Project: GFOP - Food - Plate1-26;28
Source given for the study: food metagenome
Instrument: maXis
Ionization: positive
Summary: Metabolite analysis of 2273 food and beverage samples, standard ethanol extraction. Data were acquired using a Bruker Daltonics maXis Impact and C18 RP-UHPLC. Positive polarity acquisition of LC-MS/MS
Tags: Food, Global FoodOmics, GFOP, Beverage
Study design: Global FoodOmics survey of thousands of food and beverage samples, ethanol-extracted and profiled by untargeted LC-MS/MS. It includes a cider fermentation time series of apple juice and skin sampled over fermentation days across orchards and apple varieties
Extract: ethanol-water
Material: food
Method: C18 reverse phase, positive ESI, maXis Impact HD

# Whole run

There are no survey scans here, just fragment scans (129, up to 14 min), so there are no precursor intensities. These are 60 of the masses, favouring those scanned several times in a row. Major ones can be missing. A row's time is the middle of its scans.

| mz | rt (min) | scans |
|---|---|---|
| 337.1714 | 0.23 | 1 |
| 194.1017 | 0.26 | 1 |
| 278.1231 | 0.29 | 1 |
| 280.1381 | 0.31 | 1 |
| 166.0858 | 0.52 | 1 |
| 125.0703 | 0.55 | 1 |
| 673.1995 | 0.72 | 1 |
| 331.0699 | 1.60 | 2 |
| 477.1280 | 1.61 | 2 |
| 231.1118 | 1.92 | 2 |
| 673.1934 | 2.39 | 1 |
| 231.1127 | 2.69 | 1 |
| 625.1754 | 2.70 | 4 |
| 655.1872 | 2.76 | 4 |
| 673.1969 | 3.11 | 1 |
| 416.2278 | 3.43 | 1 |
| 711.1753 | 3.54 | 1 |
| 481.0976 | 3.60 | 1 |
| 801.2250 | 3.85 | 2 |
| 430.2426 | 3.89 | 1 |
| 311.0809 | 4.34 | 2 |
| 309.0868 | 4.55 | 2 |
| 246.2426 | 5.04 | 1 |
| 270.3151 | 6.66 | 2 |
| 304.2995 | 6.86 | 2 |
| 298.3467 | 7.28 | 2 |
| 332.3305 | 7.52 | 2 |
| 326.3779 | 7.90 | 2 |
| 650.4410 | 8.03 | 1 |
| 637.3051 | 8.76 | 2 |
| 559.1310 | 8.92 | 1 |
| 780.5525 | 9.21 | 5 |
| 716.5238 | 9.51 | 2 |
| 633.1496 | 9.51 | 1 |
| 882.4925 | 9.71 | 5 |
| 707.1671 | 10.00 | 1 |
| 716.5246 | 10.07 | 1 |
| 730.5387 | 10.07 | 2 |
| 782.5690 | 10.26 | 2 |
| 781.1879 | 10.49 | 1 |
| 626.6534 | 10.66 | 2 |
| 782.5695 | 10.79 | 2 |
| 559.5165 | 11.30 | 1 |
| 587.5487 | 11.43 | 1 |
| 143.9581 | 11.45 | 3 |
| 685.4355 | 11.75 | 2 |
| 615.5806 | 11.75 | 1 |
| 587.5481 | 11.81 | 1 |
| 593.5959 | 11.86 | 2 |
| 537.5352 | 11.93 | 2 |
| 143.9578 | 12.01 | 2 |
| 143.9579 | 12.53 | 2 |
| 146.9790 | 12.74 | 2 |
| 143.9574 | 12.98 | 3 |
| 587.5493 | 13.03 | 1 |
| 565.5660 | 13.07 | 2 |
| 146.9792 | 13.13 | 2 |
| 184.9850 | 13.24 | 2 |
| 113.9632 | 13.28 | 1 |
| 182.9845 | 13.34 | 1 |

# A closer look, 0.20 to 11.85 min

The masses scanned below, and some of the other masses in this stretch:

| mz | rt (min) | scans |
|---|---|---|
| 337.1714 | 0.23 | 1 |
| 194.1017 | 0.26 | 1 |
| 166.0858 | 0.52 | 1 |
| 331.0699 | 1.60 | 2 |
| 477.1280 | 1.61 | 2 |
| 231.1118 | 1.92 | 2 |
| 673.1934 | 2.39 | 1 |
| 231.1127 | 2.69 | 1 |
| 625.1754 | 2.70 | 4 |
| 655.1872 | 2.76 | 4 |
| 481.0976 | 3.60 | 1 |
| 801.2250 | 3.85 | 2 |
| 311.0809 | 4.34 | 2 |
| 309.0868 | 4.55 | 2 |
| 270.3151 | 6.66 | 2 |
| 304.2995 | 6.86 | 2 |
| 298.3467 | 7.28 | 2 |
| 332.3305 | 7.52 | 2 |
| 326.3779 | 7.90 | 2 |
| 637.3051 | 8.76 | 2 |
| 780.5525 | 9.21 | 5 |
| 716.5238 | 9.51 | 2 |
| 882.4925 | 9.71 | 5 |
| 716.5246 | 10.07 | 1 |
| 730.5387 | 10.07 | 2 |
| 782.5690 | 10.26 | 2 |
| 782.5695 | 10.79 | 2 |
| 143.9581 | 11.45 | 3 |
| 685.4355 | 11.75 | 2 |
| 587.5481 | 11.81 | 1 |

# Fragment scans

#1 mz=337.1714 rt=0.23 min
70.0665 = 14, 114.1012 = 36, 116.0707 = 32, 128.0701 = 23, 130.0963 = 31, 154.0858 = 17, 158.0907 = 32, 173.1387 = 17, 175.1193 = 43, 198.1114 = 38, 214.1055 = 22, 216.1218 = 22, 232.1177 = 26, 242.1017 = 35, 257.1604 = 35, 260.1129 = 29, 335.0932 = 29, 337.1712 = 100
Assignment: C12H25N4O7+; most likely C12H24N4O7 as [M+H]+. No structure assigned. A better scan would help confirm this.
Possible structures for C12H24N4O7 [M+H]+ (probability):
N2-Fructopyranosylarginine, N=C(N)NCCCC(NCC1(O)OCC(O)C(O)C1O)C(=O)O 14%
NC(N)=NCCCC(NC(C=O)C(O)C(O)C(O)CO)C(=O)O (in silico) 6%
NC(N)=NCCCC(NC1C(O)OC(CO)C(O)C1O)C(=O)O 5%
NC(N)=NCCCC(NCC(=O)C(O)C(O)C(O)CO)C(=O)O 5%
other 70%
Assigned peaks:
116.0707: C5H10NO2+
128.0701: C6H10NO2+
130.0963: C5H12N3O+
154.0858: C8H12NO2+
173.1387: C7H17N4O+
175.1193: C6H15N4O2+
198.1114: C10H16NO3+
214.1055: C8H14N4O3+•
232.1177: C10H18NO5+
242.1017: C11H16NO5+
257.1604: C11H21N4O3+ (loss of CH4O4)
260.1129: C11H18NO6+ (loss of CH7N3O)
337.1712: C12H25N4O7+ precursor

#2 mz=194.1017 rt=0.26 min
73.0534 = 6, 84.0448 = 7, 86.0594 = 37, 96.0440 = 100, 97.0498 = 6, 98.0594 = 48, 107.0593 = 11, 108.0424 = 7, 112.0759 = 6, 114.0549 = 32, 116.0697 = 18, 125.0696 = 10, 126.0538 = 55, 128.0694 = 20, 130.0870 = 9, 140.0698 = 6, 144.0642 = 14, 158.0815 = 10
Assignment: C7H16NO5+; most likely C7H15NO5 as [M+H]+. No structure assigned. Class: Organooxygen compounds.
Possible structures for C7H15NO5 [M+H]+ (probability):
3-amino-6-(hydroxymethyl)-4-methoxyoxane-2,5-diol, COC1C(N)C(O)OC(CO)C1O 14%
5-amino-2-(hydroxymethyl)-6-methoxyoxane-3,4-diol, COC1OC(CO)C(O)C(O)C1N 11%
4-hydroxy-2-(hydroxymethyl)-7-methoxy-1,4-oxazepan-6-ol, COC1OC(CO)CN(O)CC1O 5%
other 70%
Assigned peaks:
84.0448: C4H6NO+
86.0594: C4H8NO+
96.0440: C5H6NO+
98.0594: C5H8NO+
112.0759: C6H10NO+
114.0549: C5H8NO2+
116.0697: C5H10NO2+ (loss of C2H6O3)
126.0538: C6H8NO2+
130.0870: C6H12NO2+ (loss of CH2O2 + H2O)
140.0698: C7H10NO2+ (loss of 3 H2O)
158.0815: C7H12NO3+ (loss of 2 H2O)

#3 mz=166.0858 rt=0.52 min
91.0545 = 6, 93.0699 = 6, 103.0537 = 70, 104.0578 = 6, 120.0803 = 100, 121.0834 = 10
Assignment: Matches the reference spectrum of Phenylalanine. Formula C9H11NO2, ion [M+H]+, structure NC(Cc1ccccc1)C(=O)O. Isomers are not excluded.
Assigned peaks:
91.0545: C7H7+ benzyl/tropylium
93.0699: C7H9+ from *Cc1ccccc1
103.0537: C8H7+ (loss of CH5NO2)
120.0803: C8H10N+ phenylalanine immonium

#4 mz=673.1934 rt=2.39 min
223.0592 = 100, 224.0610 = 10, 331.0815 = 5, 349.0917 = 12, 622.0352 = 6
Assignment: Formula candidates: C36H33O13+, score 0.10.

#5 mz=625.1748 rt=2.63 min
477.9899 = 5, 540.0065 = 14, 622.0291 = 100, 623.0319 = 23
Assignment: Composition C28H33O16+; not identified further. Much of the strong signal is not assigned to this ion.

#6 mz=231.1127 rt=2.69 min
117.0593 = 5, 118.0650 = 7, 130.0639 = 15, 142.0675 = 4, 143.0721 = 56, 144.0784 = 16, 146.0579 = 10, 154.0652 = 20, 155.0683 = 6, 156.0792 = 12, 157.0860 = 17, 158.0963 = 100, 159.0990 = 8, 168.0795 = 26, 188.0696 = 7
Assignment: Putatively Tetrahydroharman-3-carboxylic acid (C13H14N2O2, [M+H]+): CC1NC(C(=O)O)Cc2c1[nH]c1ccccc21. Belongs to Alkaloids and derivatives > Harmala alkaloids.
Assigned peaks:
118.0650: C8H8N+
143.0721: C10H9N+•
154.0652: C11H8N+ (loss of C2H7NO2)
158.0963: C11H12N+ (loss of C2H3NO2)
188.0696: C11H10NO2+ (loss of C2H5N)

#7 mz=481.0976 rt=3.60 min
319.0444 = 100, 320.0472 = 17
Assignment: Ion formula probably C21H21O13+. Class: Flavonoids.
Possible structures for C21H20O13 [M+H]+ (probability):
Gossypin, O=c1c(O)c(-c2ccc(O)c(O)c2)oc2c(OC3OC(CO)C(O)C(O)C3O)c(O)cc(O)c12 11%
Myricetin-3-O-galactoside, O=c1c(OC2OC(CO)C(O)C(O)C2O)c(-c2cc(O)c(O)c(O)c2)oc2cc(O)cc(O)c12 5%
other 84%
Assigned peaks:
319.0444: C15H11O8+

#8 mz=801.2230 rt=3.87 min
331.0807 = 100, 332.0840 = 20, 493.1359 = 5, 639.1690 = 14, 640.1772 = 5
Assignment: C38H41O19+; most likely C38H41O19 as [M]+. No structure assigned. Class: Flavonoids.
Possible structures for C38H41O19 [M]+ (probability):
COc1cc(-c2[o+]c3cc(O)cc(OC4OC(CO)C(O)C(O)C4O)c3cc2OC2OC(COC(=O)C=Cc3ccc(O)cc3)C(O)C(O)C2O)cc(OC)c1O 17%
COc1cc(-c2[o+]c3cc(O)cc(OC4OC(COC(=O)C=Cc5ccc(O)cc5)C(O)C(O)C4O)c3cc2OC2OC(CO)C(O)C(O)C2O)cc(OC)c1O 10%
other 73%
Assigned peaks:
331.0807: C17H15O7+
493.1359: C23H25O12+
639.1690: C32H31O14+

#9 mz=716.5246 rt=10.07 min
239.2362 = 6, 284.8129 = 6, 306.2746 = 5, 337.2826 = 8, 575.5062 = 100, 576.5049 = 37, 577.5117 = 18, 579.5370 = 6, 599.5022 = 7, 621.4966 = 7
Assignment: PE 34:2, C39H74NO8P, [M+H]+; phosphatidylethanolamine by its class-specific fragments. Only the total of carbons and double bonds is known.
Assigned peaks:
239.2362: C16H31O+
575.5062: C37H67O4+
579.5370: C37H71O4+

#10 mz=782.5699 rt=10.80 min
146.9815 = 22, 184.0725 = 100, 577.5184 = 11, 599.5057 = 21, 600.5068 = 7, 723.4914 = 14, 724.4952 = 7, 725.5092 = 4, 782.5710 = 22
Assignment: Composition C42H82NNaO8P+; not identified further. Class: Glycerophospholipids.
Assigned peaks:
146.9815: C2H5NaO4P+
599.5057: C39H67O4+
723.4914: C39H73NaO8P+ (loss of C3H9N)
725.5092: C39H75NaO8P+ (loss of C3H7N)
782.5710: C42H82NNaO8P+ precursor

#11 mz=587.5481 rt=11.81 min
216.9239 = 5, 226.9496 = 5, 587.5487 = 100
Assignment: Reads as inorganic or metal-containing ion.

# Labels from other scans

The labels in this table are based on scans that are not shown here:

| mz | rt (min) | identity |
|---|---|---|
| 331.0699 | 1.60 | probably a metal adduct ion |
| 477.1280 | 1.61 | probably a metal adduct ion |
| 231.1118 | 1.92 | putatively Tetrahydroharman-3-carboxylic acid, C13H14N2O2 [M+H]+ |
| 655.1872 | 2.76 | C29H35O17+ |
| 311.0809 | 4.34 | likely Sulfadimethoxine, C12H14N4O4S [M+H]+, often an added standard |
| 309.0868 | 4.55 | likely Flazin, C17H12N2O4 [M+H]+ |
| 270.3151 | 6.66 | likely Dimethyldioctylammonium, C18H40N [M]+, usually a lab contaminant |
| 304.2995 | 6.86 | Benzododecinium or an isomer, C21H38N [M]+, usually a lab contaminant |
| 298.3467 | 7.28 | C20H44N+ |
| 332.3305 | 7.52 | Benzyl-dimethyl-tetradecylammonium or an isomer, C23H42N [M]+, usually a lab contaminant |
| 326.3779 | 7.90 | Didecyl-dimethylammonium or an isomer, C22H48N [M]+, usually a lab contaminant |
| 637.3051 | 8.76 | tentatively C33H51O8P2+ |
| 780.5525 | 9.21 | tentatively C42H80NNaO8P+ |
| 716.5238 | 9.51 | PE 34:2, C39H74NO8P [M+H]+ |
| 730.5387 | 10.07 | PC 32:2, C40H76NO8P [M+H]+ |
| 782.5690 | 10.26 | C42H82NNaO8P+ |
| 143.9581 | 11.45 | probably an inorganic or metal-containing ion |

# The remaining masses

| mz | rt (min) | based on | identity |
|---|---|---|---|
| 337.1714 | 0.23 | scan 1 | probably C12H24N4O7 [M+H]+ |
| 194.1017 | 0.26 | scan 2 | probably C7H15NO5 [M+H]+ |
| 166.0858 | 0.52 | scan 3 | putatively Phenylalanine, C9H11NO2 [M+H]+ |
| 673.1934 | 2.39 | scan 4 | no label |
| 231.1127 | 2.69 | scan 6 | putatively Tetrahydroharman-3-carboxylic acid, C13H14N2O2 [M+H]+ |
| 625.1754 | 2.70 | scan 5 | probably C28H33O16+ (the spectrum may be mixed) |
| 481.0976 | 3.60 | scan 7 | tentatively C21H21O13+ |
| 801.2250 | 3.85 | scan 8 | probably C38H41O19 [M]+ |
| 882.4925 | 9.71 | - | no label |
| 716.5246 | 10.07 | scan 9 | PE 34:2, C39H74NO8P [M+H]+ |
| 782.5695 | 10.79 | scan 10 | C42H82NNaO8P+ |
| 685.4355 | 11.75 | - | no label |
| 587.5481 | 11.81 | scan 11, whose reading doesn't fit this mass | no label |